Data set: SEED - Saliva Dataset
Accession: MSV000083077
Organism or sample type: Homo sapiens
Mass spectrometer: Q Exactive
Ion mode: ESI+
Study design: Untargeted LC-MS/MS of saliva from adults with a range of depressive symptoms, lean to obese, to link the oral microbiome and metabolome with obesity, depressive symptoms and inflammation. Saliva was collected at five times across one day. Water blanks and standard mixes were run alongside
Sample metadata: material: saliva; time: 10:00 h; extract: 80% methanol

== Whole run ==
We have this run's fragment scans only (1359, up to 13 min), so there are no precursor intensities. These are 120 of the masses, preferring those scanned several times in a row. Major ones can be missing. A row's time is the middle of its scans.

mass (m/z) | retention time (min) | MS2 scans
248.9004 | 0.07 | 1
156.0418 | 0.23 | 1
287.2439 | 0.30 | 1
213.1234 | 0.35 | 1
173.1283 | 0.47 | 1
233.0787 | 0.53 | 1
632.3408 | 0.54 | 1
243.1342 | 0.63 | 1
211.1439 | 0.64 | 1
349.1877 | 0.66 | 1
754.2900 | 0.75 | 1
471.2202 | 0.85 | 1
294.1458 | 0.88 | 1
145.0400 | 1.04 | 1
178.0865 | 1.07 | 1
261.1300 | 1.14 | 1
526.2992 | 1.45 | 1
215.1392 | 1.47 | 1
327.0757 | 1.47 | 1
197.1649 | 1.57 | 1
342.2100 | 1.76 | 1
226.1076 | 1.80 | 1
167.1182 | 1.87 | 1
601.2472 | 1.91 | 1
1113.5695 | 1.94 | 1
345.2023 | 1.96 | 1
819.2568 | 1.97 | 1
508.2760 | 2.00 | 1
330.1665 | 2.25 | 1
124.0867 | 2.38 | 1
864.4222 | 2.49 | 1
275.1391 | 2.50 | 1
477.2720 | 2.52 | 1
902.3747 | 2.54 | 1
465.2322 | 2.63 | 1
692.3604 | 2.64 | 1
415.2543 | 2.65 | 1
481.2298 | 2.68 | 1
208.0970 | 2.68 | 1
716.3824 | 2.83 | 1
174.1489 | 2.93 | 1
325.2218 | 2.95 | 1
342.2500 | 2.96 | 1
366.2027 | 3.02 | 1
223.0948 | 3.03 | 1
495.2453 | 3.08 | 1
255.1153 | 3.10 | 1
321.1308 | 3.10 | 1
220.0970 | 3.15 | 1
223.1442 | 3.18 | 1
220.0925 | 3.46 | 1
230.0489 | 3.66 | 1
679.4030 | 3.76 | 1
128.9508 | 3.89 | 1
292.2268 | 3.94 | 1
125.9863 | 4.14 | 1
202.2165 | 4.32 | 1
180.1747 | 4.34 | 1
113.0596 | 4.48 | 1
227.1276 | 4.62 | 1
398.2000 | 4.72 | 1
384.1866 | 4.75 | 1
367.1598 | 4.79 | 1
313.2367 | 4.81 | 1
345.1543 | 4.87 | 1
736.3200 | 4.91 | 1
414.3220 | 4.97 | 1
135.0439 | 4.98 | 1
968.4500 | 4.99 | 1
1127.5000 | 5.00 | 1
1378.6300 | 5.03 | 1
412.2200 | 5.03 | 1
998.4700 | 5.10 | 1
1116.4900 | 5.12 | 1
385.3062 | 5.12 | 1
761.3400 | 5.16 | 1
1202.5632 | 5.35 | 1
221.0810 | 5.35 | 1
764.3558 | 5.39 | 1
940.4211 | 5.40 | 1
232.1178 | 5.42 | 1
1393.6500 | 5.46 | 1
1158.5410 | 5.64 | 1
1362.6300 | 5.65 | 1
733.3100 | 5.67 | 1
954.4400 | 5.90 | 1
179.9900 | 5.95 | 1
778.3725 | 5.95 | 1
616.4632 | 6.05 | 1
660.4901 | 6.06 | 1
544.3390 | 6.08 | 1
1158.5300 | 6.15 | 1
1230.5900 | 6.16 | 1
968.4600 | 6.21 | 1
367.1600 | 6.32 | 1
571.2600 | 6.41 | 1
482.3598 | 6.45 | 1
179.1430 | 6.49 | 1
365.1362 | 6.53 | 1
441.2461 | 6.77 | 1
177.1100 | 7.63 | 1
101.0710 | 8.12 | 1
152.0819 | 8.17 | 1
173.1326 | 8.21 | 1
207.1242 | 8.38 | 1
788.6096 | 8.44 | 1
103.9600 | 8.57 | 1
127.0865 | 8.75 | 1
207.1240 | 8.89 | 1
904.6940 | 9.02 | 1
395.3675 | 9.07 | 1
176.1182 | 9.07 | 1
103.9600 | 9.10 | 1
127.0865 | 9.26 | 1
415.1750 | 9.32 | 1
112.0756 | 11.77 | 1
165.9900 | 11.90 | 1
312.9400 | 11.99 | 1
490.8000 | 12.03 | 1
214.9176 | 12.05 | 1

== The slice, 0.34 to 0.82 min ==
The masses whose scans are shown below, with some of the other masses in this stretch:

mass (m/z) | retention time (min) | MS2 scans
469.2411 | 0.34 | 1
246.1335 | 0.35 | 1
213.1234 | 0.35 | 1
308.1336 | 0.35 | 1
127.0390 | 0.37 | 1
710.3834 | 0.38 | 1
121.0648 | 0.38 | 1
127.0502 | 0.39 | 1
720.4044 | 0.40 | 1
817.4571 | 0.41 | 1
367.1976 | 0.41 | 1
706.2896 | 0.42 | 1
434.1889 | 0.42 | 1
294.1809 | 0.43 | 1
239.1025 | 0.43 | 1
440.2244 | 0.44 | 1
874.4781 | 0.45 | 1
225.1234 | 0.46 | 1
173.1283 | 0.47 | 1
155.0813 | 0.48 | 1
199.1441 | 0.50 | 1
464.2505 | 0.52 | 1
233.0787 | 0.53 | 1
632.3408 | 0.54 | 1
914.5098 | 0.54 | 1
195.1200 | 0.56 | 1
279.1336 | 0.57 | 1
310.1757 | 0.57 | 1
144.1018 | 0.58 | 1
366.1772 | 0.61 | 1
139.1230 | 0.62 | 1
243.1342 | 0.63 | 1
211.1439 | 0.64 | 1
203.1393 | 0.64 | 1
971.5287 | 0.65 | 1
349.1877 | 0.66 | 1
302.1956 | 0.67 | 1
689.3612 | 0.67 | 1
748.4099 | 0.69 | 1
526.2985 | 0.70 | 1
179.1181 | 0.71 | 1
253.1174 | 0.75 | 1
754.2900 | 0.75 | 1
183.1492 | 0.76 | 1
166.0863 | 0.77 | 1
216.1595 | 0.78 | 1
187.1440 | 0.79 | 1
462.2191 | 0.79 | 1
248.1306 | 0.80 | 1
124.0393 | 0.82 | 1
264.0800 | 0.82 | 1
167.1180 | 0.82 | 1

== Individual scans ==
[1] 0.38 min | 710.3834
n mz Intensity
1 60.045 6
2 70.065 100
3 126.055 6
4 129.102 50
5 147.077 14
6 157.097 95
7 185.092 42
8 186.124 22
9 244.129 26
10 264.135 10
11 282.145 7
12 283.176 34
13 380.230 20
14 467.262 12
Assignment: C31H52N9O10+; most likely C31H51N9O10 as [M+H]+. No structure assigned. Likely class: Polypeptides.
Peak formulas, by exact mass:
  m/z 282.145 C13H20N3O4+
  m/z 264.135 C13H18N3O3+
  m/z 244.129 C10H18N3O4+
  m/z 186.124 C8H16N3O2+
  m/z 185.092 C8H13N2O3+
  m/z 157.097 C7H13N2O2+
  m/z 147.077 C5H11N2O3+
  m/z 129.102 C6H13N2O+
  m/z 126.055 C6H8NO2+
  m/z 70.065 C4H8N+
  m/z 60.045 C2H6NO+
Structure candidates for C31H51N9O10 [M+H]+, most likely first:
  0.13 NCCCCC(NC(=O)CNC(=O)C1CCCN1C(=O)C1CCCN1C(=O)C(N)CO)C(=O)N1CCCC1C(=O)NC(CCC(N)=O)C(=O)O (in silico)
  0.87 not listed

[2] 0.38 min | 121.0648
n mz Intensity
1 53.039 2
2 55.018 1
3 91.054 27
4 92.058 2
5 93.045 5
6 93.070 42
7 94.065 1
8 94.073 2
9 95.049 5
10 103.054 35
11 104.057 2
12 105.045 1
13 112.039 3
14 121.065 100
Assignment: Ion formula C8H9O+; adduct and structure open. Likely class: Benzene and substituted derivatives.
Peak formulas, by exact mass:
  m/z 121.065 C8H9O+ precursor
  m/z 103.054 C8H7+
  m/z 95.049 C6H7O+
  m/z 93.070 C7H9+
  m/z 91.054 C7H7+

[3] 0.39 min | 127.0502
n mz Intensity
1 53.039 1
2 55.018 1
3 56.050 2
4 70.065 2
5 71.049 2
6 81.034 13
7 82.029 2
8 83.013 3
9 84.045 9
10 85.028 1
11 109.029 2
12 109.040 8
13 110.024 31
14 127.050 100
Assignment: Tentative: Thymine (C5H6N2O2, [M+H]+), c1(O)nc(O)ncc1C, or a close isomer. (Organoheterocyclic compounds / Diazines).
Peak formulas, by exact mass:
  m/z 127.050 C5H7N2O2+ precursor
  m/z 110.024 C5H4NO2+
  m/z 109.040 C5H5N2O+
  m/z 84.045 C4H6NO+
  m/z 82.029 C4H4NO+
  m/z 56.050 C3H6N+

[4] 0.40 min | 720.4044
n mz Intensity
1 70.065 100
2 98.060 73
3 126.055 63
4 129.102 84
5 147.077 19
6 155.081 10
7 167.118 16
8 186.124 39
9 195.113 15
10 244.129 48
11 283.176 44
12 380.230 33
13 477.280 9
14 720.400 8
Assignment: C33H54N9O9+; most likely C33H53N9O9 as [M+H]+. No structure assigned. Likely class: Polypeptides.
Peak formulas, by exact mass:
  m/z 720.400 C33H54N9O9+ precursor
  m/z 244.129 C10H18N3O4+
  m/z 195.113 C10H15N2O2+
  m/z 186.124 C8H16N3O2+
  m/z 167.118 C9H15N2O+
  m/z 155.081 C7H11N2O2+
  m/z 147.077 C5H11N2O3+
  m/z 129.102 C6H13N2O+
  m/z 126.055 C6H8NO2+
  m/z 98.060 C5H8NO+
  m/z 70.065 C4H8N+
Structure candidates for C33H53N9O9 [M+H]+, most likely first:
  0.19 NCCCCC(NC(=O)CNC(=O)C1CCCN1C(=O)C1CCCN1C(=O)C1CCCN1)C(=O)N1CCCC1C(=O)NC(CCC(N)=O)C(=O)O (in silico)
  0.81 not listed

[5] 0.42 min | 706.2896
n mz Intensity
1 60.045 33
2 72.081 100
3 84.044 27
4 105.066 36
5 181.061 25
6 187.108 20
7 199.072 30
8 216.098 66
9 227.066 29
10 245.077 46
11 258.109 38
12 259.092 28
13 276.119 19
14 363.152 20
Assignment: Ion formula C27H44N7O15+; adduct and structure open.
Peak formulas, by exact mass:
  m/z 276.119 C10H18N3O6+
  m/z 259.092 C10H15N2O6+
  m/z 258.109 C10H16N3O5+
  m/z 245.077 C9H13N2O6+
  m/z 227.066 C9H11N2O5+
  m/z 216.098 C8H14N3O4+
  m/z 199.072 C8H11N2O4+
  m/z 187.108 C8H15N2O3+
  m/z 181.061 C8H9N2O3+
  m/z 105.066 C3H9N2O2+
  m/z 84.044 C4H6NO+
  m/z 72.081 C4H10N+
  m/z 60.045 C2H6NO+

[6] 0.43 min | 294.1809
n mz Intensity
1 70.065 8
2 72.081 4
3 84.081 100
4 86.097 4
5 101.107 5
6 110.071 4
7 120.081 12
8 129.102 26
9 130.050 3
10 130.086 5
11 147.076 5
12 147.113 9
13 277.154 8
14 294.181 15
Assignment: Level 3: related to the [M+H]+ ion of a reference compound, NCCCCC(NC(=O)Cc1ccccc1)C(=O)O, with +CH3N (+29.0265 Da). Likely C15H23N3O3, observed as [M+H]+. The link is tentative.
Peak formulas, by exact mass:
  m/z 294.181 C15H24N3O3+ precursor
  m/z 277.154 C15H21N2O3+
  m/z 147.113 C6H15N2O2+
  m/z 130.086 C6H12NO2+
  m/z 129.102 C6H13N2O+
  m/z 120.081 C8H10N+
  m/z 101.107 C5H13N2+
  m/z 84.081 C5H10N+

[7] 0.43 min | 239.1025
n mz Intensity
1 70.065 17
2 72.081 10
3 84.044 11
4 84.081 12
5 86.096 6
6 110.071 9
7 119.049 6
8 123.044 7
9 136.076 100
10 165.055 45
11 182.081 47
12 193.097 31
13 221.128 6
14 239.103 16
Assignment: C11H14N2O4, [M+H]+: Gly-Tyr or an isomer (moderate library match). NCC(=O)NC(Cc1ccc(O)cc1)C(=O)O. Belongs to Organic acids and derivatives > Carboxylic acids and derivatives.
Peak formulas, by exact mass:
  m/z 239.103 C11H15N2O4+ precursor
  m/z 193.097 C10H13N2O2+
  m/z 182.081 C9H12NO3+
  m/z 165.055 C9H9O3+
  m/z 136.076 C8H10NO+
  m/z 123.044 C7H7O2+
  m/z 119.049 C8H7O+
  m/z 86.096 C5H12N+
  m/z 84.081 C5H10N+
  m/z 72.081 C4H10N+
  m/z 70.065 C4H8N+

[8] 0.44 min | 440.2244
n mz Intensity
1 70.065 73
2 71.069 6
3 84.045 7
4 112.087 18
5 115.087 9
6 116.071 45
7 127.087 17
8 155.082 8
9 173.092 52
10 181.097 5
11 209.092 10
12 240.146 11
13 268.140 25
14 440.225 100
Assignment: C18H30N7O6+; most likely C18H29N7O6 as [M+H]+. No structure assigned. Likely class: Polypeptides.
Peak formulas, by exact mass:
  m/z 440.225 C18H30N7O6+ precursor
  m/z 268.140 C11H18N5O3+
  m/z 240.146 C10H18N5O2+
  m/z 209.092 C10H13N2O3+
  m/z 181.097 C9H13N2O2+
  m/z 173.092 C7H13N2O3+
  m/z 155.082 C7H11N2O2+
  m/z 127.087 C6H11N2O+
  m/z 116.071 C5H10NO2+
  m/z 115.087 C5H11N2O+
  m/z 112.087 C5H10N3+
  m/z 84.045 C4H6NO+
  m/z 70.065 C4H8N+
Structure candidates for C18H29N7O6 [M+H]+, most likely first:
  0.21 N=C(N)NCCCC(NC(=O)C1CCC(=O)N1)C(=O)NCC(=O)N1CCCC1C(=O)O (in silico)
  0.79 not listed

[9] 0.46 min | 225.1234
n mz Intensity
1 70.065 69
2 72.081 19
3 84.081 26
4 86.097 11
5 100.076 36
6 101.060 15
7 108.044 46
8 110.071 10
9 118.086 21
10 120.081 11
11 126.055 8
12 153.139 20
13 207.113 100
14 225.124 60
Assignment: C11H17N2O3+; most likely C11H16N2O3 as [M+H]+. No structure assigned.
Peak formulas, by exact mass:
  m/z 225.124 C11H17N2O3+ precursor
  m/z 207.113 C11H15N2O2+
  m/z 153.139 C9H17N2+
  m/z 126.055 C6H8NO2+
  m/z 120.081 C8H10N+
  m/z 118.086 C5H12NO2+
  m/z 108.044 C6H6NO+
  m/z 101.060 C5H9O2+
  m/z 100.076 C5H10NO+
  m/z 86.097 C5H12N+
  m/z 84.081 C5H10N+
  m/z 72.081 C4H10N+
  m/z 70.065 C4H8N+

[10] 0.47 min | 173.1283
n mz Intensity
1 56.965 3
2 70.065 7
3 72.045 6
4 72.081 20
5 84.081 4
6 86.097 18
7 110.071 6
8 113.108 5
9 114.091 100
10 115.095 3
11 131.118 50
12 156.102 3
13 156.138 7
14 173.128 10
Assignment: Putatively N-(4-acetamidobutyl)acetamide (C8H16N2O2, [M+H]+): CC(=O)NCCCCNC(C)=O. Compound class: Carboxylic acids and derivatives.
Peak formulas, by exact mass:
  m/z 173.128 C8H17N2O2+ precursor
  m/z 131.118 C6H15N2O+
  m/z 114.091 C6H12NO+ (piece *CCCCNC(C)=O)
  m/z 113.108 C6H13N2+
  m/z 86.097 C5H12N+
  m/z 84.081 C5H10N+
  m/z 72.081 C4H10N+
  m/z 72.045 C3H6NO+
  m/z 70.065 C4H8N+

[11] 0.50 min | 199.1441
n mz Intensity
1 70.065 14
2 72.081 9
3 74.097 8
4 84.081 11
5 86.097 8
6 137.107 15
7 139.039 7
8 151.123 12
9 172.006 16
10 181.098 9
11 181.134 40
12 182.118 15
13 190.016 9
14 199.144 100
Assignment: Ion formula C10H19N2O2+; adduct and structure open.
Peak formulas, by exact mass:
  m/z 199.144 C10H19N2O2+ precursor
  m/z 182.118 C10H16NO2+
  m/z 181.134 C10H17N2O+
  m/z 151.123 C9H15N2+
  m/z 137.107 C8H13N2+
  m/z 86.097 C5H12N+
  m/z 84.081 C5H10N+
  m/z 74.097 C4H12N+
  m/z 72.081 C4H10N+
  m/z 70.065 C4H8N+

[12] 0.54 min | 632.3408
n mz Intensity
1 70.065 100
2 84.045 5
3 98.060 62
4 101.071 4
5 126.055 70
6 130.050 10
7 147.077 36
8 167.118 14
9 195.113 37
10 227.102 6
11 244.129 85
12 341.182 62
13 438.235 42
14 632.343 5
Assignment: C30H46N7O8+; most likely C30H45N7O8 as [M+H]+. No structure assigned. Likely class: Polypeptides.
Peak formulas, by exact mass:
  m/z 632.343 C30H46N7O8+ precursor
  m/z 438.235 C20H32N5O6+
  m/z 341.182 C15H25N4O5+
  m/z 244.129 C10H18N3O4+
  m/z 227.102 C10H15N2O4+
  m/z 195.113 C10H15N2O2+
  m/z 167.118 C9H15N2O+
  m/z 147.077 C5H11N2O3+
  m/z 130.050 C5H8NO3+
  m/z 126.055 C6H8NO2+
  m/z 101.071 C4H9N2O+
  m/z 98.060 C5H8NO+
  m/z 84.045 C4H6NO+
  m/z 70.065 C4H8N+
Structure candidates for C30H45N7O8 [M+H]+, most likely first:
  0.19 NC(=O)CCC(NC(=O)C1CCCN1C(=O)C1CCCN1C(=O)C1CCCN1C(=O)C1CCCN1C(=O)C1CCCN1)C(=O)O (in silico)
  0.81 not listed

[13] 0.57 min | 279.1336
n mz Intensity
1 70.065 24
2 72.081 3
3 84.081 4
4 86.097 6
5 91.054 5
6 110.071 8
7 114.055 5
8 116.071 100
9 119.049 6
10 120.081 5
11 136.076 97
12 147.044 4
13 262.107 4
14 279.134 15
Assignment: [M+H]+ of tyrosyl-proline (C14H18N2O4); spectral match. NC(Cc1ccc(O)cc1)C(=O)N1CCCC1C(=O)O. Compound class: Organic acids and derivatives > Carboxylic acids and derivatives.
Peak formulas, by exact mass:
  m/z 279.134 C14H19N2O4+ precursor
  m/z 262.107 C14H16NO4+
  m/z 147.044 C9H7O2+
  m/z 136.076 C8H10NO+ tyrosine immonium
  m/z 120.081 C8H10N+ phenylalanine immonium
  m/z 119.049 C8H7O+
  m/z 116.071 C5H10NO2+ (piece *N1CCCC1C(=O)O)
  m/z 114.055 C5H8NO2+ (piece *N1CCCC1C(=O)O)
  m/z 91.054 C7H7+ benzyl/tropylium
  m/z 86.097 C5H12N+
  m/z 84.081 C5H10N+
  m/z 72.081 C4H10N+
  m/z 70.065 C4H8N+ pyrrolinium (proline/pyrrolidine immonium)

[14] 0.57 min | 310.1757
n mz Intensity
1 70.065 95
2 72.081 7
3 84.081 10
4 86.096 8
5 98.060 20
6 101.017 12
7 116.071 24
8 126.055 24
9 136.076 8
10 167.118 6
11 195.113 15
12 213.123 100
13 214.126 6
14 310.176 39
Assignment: Ion formula C15H24N3O4+; adduct and structure open. Likely class: Polypeptides.
Peak formulas, by exact mass:
  m/z 310.176 C15H24N3O4+ precursor
  m/z 213.123 C10H17N2O3+
  m/z 195.113 C10H15N2O2+
  m/z 167.118 C9H15N2O+
  m/z 136.076 C8H10NO+
  m/z 126.055 C6H8NO2+
  m/z 116.071 C5H10NO2+
  m/z 98.060 C5H8NO+
  m/z 86.096 C5H12N+
  m/z 84.081 C5H10N+
  m/z 72.081 C4H10N+
  m/z 70.065 C4H8N+

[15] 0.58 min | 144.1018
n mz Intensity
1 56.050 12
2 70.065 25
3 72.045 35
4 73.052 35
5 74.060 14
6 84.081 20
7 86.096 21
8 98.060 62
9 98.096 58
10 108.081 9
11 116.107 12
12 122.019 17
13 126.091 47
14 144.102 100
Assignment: Ion formula C7H14NO2+; adduct and structure open.
Peak formulas, by exact mass:
  m/z 144.102 C7H14NO2+ precursor
  m/z 126.091 C7H12NO+
  m/z 116.107 C6H14NO+
  m/z 108.081 C7H10N+
  m/z 98.096 C6H12N+
  m/z 98.060 C5H8NO+
  m/z 86.096 C5H12N+
  m/z 84.081 C5H10N+
  m/z 74.060 C3H8NO+
  m/z 72.045 C3H6NO+
  m/z 70.065 C4H8N+
  m/z 56.050 C3H6N+

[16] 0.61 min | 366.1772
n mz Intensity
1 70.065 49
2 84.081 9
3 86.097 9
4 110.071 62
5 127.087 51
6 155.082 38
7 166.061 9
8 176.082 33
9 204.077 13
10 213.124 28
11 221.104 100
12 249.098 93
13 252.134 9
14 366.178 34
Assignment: Ion formula C16H24N5O5+; adduct and structure open. Likely class: Polypeptides.
Peak formulas, by exact mass:
  m/z 366.178 C16H24N5O5+ precursor
  m/z 252.134 C12H18N3O3+
  m/z 249.098 C11H13N4O3+
  m/z 221.104 C10H13N4O2+
  m/z 213.124 C10H17N2O3+
  m/z 204.077 C10H10N3O2+
  m/z 176.082 C9H10N3O+
  m/z 166.061 C7H8N3O2+
  m/z 155.082 C7H11N2O2+
  m/z 127.087 C6H11N2O+
  m/z 110.071 C5H8N3+
  m/z 86.097 C5H12N+
  m/z 84.081 C5H10N+
  m/z 70.065 C4H8N+
Structure candidates, most likely first:
  0.14 CC(C)C(NC(=O)C(Cc1cnc[nH]1)NC(=O)C(N)CCC(=O)O)C(=O)O as [M+H-H2O]+
  0.12 CC(C)C(NC(=O)C(Cc1cnc[nH]1)NC(=O)C1CCC(=O)N1)C(=O)O as [M+H]+ (in silico)
  0.74 not listed

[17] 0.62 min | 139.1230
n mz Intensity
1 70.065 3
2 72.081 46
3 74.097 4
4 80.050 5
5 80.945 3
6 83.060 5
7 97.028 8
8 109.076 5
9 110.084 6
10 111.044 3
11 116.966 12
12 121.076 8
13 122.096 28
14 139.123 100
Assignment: Ion formula C8H15N2+; adduct and structure open.
Peak formulas, by exact mass:
  m/z 139.123 C8H15N2+ precursor
  m/z 122.096 C8H12N+
  m/z 109.076 C6H9N2+
  m/z 83.060 C4H7N2+
  m/z 80.050 C5H6N+
  m/z 74.097 C4H12N+
  m/z 72.081 C4H10N+
  m/z 70.065 C4H8N+

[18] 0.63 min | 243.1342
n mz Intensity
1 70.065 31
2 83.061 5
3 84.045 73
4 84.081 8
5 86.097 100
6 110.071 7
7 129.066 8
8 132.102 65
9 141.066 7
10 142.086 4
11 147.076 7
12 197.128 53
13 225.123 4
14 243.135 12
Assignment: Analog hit: Pyroglutamylvaline | CC(C)C(NC(=O)C1CCC(=O)N1)C(=O)O | [M+H]+ | delta +14.0157 | +CH2. That gives C11H18N2O4 ([M+H]+). The link is tentative.
Peak formulas, by exact mass:
  m/z 243.135 C11H19N2O4+ precursor
  m/z 225.123 C11H17N2O3+
  m/z 197.128 C10H17N2O2+
  m/z 132.102 C6H14NO2+
  m/z 129.066 C5H9N2O2+
  m/z 86.097 C5H12N+
  m/z 84.081 C5H10N+
  m/z 84.045 C4H6NO+
  m/z 70.065 C4H8N+

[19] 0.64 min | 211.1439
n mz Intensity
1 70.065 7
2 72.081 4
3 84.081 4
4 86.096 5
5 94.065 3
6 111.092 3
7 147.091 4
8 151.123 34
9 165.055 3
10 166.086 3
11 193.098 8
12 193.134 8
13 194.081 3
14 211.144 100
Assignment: C11H19N2O2+; most likely C11H18N2O2 as [M+H]+. No structure assigned.
Peak formulas, by exact mass:
  m/z 211.144 C11H19N2O2+ precursor
  m/z 193.134 C11H17N2O+
  m/z 166.086 C9H12NO2+
  m/z 151.123 C9H15N2+
  m/z 147.091 C9H11N2+
  m/z 111.092 C6H11N2+
  m/z 94.065 C6H8N+
  m/z 86.096 C5H12N+
  m/z 84.081 C5H10N+
  m/z 72.081 C4H10N+
  m/z 70.065 C4H8N+

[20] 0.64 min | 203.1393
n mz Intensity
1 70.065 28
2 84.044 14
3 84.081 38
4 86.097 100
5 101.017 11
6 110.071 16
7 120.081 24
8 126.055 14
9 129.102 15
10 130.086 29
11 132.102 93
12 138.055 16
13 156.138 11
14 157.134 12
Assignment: C9H19N2O3+; most likely C9H18N2O3 as [M+H]+. No structure assigned. Likely class: Carboxylic acids and derivatives.
Peak formulas, by exact mass:
  m/z 157.134 C8H17N2O+
  m/z 132.102 C6H14NO2+
  m/z 130.086 C6H12NO2+
  m/z 129.102 C6H13N2O+
  m/z 126.055 C6H8NO2+
  m/z 120.081 C8H10N+
  m/z 86.097 C5H12N+
  m/z 84.081 C5H10N+
  m/z 84.044 C4H6NO+
  m/z 70.065 C4H8N+
Structure candidates for C9H18N2O3 [M+H]+, most likely first:
  0.13 Ala-Ile, CCC(C)C(NC(=O)C(C)N)C(=O)O
  0.04 Ala-Leu, CC(C)CC(NC(=O)C(C)N)C(=O)O
  0.83 not listed

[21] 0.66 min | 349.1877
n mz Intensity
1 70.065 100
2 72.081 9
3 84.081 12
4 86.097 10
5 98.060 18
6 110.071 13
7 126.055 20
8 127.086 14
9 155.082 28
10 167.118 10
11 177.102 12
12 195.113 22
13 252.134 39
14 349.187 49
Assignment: C17H25N4O4+; most likely C17H24N4O4 as [M+H]+. No structure assigned.
Peak formulas, by exact mass:
  m/z 349.187 C17H25N4O4+ precursor
  m/z 252.134 C12H18N3O3+
  m/z 195.113 C10H15N2O2+
  m/z 177.102 C10H13N2O+
  m/z 167.118 C9H15N2O+
  m/z 155.082 C7H11N2O2+
  m/z 127.086 C6H11N2O+
  m/z 126.055 C6H8NO2+
  m/z 110.071 C5H8N3+
  m/z 98.060 C5H8NO+
  m/z 86.097 C5H12N+
  m/z 84.081 C5H10N+
  m/z 72.081 C4H10N+
  m/z 70.065 C4H8N+
Structure candidates, most likely first:
  0.14 O=C1NCC(=O)N2CCCC2C(=O)N2CCCC2C(=O)N2CCCC12 as [M+H]+ (in silico)
  0.04 O=C(O)C1CCCN1C(=O)CNC(=O)C1CCCN1C(=O)C1CCCN1 as [M+H-H2O]+ (in silico)
  0.82 not listed

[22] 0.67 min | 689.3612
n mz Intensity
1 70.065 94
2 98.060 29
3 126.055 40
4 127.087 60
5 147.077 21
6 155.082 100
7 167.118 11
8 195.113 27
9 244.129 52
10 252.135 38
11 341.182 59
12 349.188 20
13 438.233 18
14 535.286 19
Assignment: C32H49N8O9+; most likely C32H48N8O9 as [M+H]+. No structure assigned. Likely class: Polypeptides.
Peak formulas, by exact mass:
  m/z 252.135 C12H18N3O3+
  m/z 244.129 C10H18N3O4+
  m/z 195.113 C10H15N2O2+
  m/z 167.118 C9H15N2O+
  m/z 155.082 C7H11N2O2+
  m/z 147.077 C5H11N2O3+
  m/z 127.087 C6H11N2O+
  m/z 126.055 C6H8NO2+
  m/z 98.060 C5H8NO+
  m/z 70.065 C4H8N+
Structure candidates for C32H48N8O9 [M+H]+, most likely first:
  0.22 NCC(=O)N1CCCC1C(=O)N1CCCC1C(=O)N1CCCC1C(=O)N1CCCC1C(=O)N1CCCC1C(=O)NC(CCC(N)=O)C(=O)O (in silico)
  0.78 not listed

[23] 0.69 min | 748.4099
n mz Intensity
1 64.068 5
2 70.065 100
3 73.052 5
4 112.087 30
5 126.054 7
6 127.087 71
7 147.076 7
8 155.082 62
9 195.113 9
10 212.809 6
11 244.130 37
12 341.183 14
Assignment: Ion formula C33H54N11O9+; adduct and structure open. Likely class: Polypeptides.
Peak formulas, by exact mass:
  m/z 195.113 C10H15N2O2+
  m/z 155.082 C7H11N2O2+
  m/z 147.076 C5H11N2O3+
  m/z 127.087 C6H11N2O+
  m/z 126.054 C6H8NO2+
  m/z 112.087 C5H10N3+
  m/z 70.065 C4H8N+

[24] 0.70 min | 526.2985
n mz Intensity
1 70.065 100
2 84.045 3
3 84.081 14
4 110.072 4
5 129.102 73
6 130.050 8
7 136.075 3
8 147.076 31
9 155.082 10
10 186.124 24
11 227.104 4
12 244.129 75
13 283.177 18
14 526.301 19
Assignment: Ion formula C23H40N7O7+; adduct and structure open. Likely class: Polypeptides.
Peak formulas, by exact mass:
  m/z 526.301 C23H40N7O7+ precursor
  m/z 283.177 C13H23N4O3+
  m/z 244.129 C10H18N3O4+
  m/z 227.104 C11H11N6+
  m/z 186.124 C8H16N3O2+
  m/z 155.082 C7H11N2O2+
  m/z 147.076 C5H11N2O3+
  m/z 130.050 C5H8NO3+
  m/z 129.102 C6H13N2O+
  m/z 110.072 C5H8N3+
  m/z 84.081 C5H10N+
  m/z 70.065 C4H8N+

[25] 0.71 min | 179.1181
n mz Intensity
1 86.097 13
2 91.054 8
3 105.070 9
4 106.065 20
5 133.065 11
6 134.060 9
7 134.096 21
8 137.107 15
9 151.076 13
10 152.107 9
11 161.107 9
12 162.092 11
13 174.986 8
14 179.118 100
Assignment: Ion formula C10H15N2O+; adduct and structure open.
Peak formulas, by exact mass:
  m/z 179.118 C10H15N2O+ precursor
  m/z 162.092 C10H12NO+
  m/z 161.107 C10H13N2+
  m/z 152.107 C9H14NO+
  m/z 137.107 C8H13N2+
  m/z 134.096 C9H12N+
  m/z 134.060 C8H8NO+
  m/z 133.065 C9H9O+
  m/z 106.065 C7H8N+
  m/z 105.070 C8H9+
  m/z 91.054 C7H7+
  m/z 86.097 C5H12N+

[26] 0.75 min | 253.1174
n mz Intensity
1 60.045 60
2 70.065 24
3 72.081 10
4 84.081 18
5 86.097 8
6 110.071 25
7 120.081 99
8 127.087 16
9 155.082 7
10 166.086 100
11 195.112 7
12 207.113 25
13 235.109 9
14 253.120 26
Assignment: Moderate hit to Ser-phe, NC(CO)C(=O)NC(Cc1ccccc1)C(=O)O; C12H16N2O4 as [M+H]+. The formula is firmer than the structure. Class: Carboxylic acids and derivatives.
Peak formulas, by exact mass:
  m/z 253.120 C12H17N2O4+ precursor
  m/z 207.113 C11H15N2O2+
  m/z 195.112 C10H15N2O2+
  m/z 166.086 C9H12NO2+
  m/z 120.081 C8H10N+
  m/z 86.097 C5H12N+
  m/z 84.081 C5H10N+
  m/z 72.081 C4H10N+
  m/z 70.065 C4H8N+
  m/z 60.045 C2H6NO+

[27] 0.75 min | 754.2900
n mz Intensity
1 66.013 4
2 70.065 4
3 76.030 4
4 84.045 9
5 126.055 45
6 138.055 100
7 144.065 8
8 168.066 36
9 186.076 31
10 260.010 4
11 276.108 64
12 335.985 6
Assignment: Tentatively CC(=O)NC1C(OC2C(CO)OC(O)C(NC(C)=O)C2OC(C)C(=O)O)OC(CO)C(OC2OC(CO)C(O)C(OC(C)C(=O)O)C2NC(C)=O)C1O or a related isomer (C30H49N3O20, [M+H-H2O]+). Likely class: Organooxygen compounds.
Peak formulas, by exact mass:
  m/z 335.985 C9H6NO13+
  m/z 276.108 C11H18NO7+
  m/z 186.076 C8H12NO4+
  m/z 168.066 C8H10NO3+
  m/z 144.065 C6H10NO3+
  m/z 138.055 C7H8NO2+
  m/z 126.055 C6H8NO2+
  m/z 84.045 C4H6NO+
Structure candidates for C30H49N3O20 [M+H-H2O]+, most likely first:
  0.23 CC(=O)NC1C(OC2C(CO)OC(O)C(NC(C)=O)C2OC(C)C(=O)O)OC(CO)C(OC2OC(CO)C(O)C(OC(C)C(=O)O)C2NC(C)=O)C1O
  0.77 not listed

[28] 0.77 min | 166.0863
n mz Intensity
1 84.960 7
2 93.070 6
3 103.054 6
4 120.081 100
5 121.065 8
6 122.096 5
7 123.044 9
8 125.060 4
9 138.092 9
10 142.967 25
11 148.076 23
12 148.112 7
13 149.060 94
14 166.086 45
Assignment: Ion formula C9H12NO2+; adduct and structure open. Possibly formed in the source.
Peak formulas, by exact mass:
  m/z 166.086 C9H12NO2+ precursor
  m/z 149.060 C9H9O2+
  m/z 148.076 C9H10NO+
  m/z 138.092 C8H12NO+
  m/z 125.060 C7H9O2+
  m/z 123.044 C7H7O2+
  m/z 122.096 C8H12N+
  m/z 121.065 C8H9O+
  m/z 120.081 C8H10N+
  m/z 103.054 C8H7+
  m/z 93.070 C7H9+

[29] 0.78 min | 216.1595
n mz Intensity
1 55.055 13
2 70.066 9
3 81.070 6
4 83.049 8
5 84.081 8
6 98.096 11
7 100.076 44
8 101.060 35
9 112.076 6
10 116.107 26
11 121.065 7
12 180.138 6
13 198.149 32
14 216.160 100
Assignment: C11H22NO3+; most likely C11H21NO3 as [M+H]+. No structure assigned.
Peak formulas, by exact mass:
  m/z 216.160 C11H22NO3+ precursor
  m/z 198.149 C11H20NO2+
  m/z 180.138 C11H18NO+
  m/z 121.065 C8H9O+
  m/z 116.107 C6H14NO+
  m/z 112.076 C6H10NO+
  m/z 101.060 C5H9O2+
  m/z 100.076 C5H10NO+
  m/z 98.096 C6H12N+
  m/z 84.081 C5H10N+
  m/z 83.049 C5H7O+
  m/z 81.070 C6H9+
  m/z 70.066 C4H8N+
  m/z 55.055 C4H7+

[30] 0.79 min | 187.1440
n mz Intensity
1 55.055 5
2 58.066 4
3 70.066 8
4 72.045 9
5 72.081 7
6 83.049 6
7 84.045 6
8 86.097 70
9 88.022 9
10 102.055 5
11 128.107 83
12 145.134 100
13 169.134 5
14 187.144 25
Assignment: Neutral formula C9H18N2O2 ([M+H]+); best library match N-(5-acetamidopentyl)acetamide, SMILES CC(=O)NCCCCCNC(C)=O. Belongs to Organic acids and derivatives / Carboxylic acids and derivatives.
Peak formulas, by exact mass:
  m/z 187.144 C9H19N2O2+ precursor
  m/z 169.134 C9H17N2O+
  m/z 145.134 C7H17N2O+
  m/z 128.107 C7H14NO+ (piece *CCCCCNC(C)=O)
  m/z 86.097 C5H12N+
  m/z 72.081 C4H10N+
  m/z 72.045 C3H6NO+

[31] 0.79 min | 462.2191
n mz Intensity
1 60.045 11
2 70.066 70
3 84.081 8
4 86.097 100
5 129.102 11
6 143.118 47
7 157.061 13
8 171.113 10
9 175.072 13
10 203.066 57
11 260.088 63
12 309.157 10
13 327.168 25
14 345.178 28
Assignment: C18H32N5O9+; most likely C18H31N5O9 as [M+H]+. No structure assigned. Likely class: Polypeptides.
Peak formulas, by exact mass:
  m/z 345.178 C14H25N4O6+
  m/z 309.157 C14H21N4O4+
  m/z 260.088 C9H14N3O6+
  m/z 203.066 C7H11N2O5+
  m/z 175.072 C6H11N2O4+
  m/z 171.113 C8H15N2O2+
  m/z 157.061 C6H9N2O3+
  m/z 143.118 C7H15N2O+
  m/z 129.102 C6H13N2O+
  m/z 86.097 C5H12N+
  m/z 84.081 C5H10N+
  m/z 70.066 C4H8N+
  m/z 60.045 C2H6NO+

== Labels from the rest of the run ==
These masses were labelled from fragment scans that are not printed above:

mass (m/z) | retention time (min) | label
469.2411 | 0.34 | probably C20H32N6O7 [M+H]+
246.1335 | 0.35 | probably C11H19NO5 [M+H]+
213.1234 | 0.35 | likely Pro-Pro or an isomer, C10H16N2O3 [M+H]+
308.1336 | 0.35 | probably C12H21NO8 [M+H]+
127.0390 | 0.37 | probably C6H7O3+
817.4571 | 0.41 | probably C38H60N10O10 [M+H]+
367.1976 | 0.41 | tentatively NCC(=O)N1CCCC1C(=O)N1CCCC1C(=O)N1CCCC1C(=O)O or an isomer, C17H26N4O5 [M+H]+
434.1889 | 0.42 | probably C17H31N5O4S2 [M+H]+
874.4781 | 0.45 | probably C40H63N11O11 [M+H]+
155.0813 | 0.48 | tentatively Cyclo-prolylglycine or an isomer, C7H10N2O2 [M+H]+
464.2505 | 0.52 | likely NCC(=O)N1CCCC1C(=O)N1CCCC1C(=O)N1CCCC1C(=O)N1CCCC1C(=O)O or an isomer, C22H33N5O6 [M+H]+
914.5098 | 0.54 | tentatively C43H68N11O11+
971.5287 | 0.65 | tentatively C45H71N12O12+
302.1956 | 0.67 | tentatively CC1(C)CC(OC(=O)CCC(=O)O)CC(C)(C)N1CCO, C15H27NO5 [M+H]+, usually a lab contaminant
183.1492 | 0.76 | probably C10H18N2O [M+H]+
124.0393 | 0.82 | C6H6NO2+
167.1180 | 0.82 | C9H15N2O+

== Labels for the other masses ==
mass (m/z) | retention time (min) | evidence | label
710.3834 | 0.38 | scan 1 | probably C31H51N9O10 [M+H]+
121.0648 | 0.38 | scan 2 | C8H9O+
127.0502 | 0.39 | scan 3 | tentatively Thymine or an isomer, C5H6N2O2 [M+H]+
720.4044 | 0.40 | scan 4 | probably C33H53N9O9 [M+H]+
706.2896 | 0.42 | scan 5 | C27H44N7O15+
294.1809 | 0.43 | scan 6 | probably C15H23N3O3 [M+H]+
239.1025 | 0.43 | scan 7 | tentatively Gly-Tyr or an isomer, C11H14N2O4 [M+H]+
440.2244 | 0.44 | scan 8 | probably C18H29N7O6 [M+H]+
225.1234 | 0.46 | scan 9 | probably C11H16N2O3 [M+H]+
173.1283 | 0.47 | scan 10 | putatively N-(4-acetamidobutyl)acetamide, C8H16N2O2 [M+H]+
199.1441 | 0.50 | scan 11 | C10H19N2O2+
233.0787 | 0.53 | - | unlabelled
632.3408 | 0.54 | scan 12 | probably C30H45N7O8 [M+H]+
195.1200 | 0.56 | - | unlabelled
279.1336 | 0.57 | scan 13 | putatively tyrosyl-proline, C14H18N2O4 [M+H]+
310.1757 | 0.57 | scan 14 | C15H24N3O4+
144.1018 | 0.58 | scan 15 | C7H14NO2+
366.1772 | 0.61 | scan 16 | C16H24N5O5+
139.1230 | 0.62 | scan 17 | C8H15N2+
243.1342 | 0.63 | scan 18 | probably C11H18N2O4 [M+H]+
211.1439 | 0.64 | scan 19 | probably C11H18N2O2 [M+H]+
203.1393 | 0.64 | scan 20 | probably C9H18N2O3 [M+H]+
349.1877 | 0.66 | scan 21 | probably C17H24N4O4 [M+H]+
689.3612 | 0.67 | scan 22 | probably C32H48N8O9 [M+H]+
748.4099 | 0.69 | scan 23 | C33H54N11O9+
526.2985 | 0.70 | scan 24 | C23H40N7O7+
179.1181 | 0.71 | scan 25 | C10H15N2O+
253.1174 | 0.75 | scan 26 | tentatively Ser-phe or an isomer, C12H16N2O4 [M+H]+
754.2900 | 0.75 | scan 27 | tentatively CC(=O)NC1C(OC2C(CO)OC(O)C(NC(C)=O)C2OC(C)C(=O)O)OC(CO)C(OC2OC(CO)C(O)C(OC(C)C(=O)O)C2NC(C)=O)C1O or an isomer, C30H49N3O20 [M+H-H2O]+
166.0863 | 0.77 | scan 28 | C9H12NO2+
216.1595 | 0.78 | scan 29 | probably C11H21NO3 [M+H]+
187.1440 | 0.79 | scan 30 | putatively N-(5-acetamidopentyl)acetamide, C9H18N2O2 [M+H]+
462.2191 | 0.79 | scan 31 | probably C18H31N5O9 [M+H]+
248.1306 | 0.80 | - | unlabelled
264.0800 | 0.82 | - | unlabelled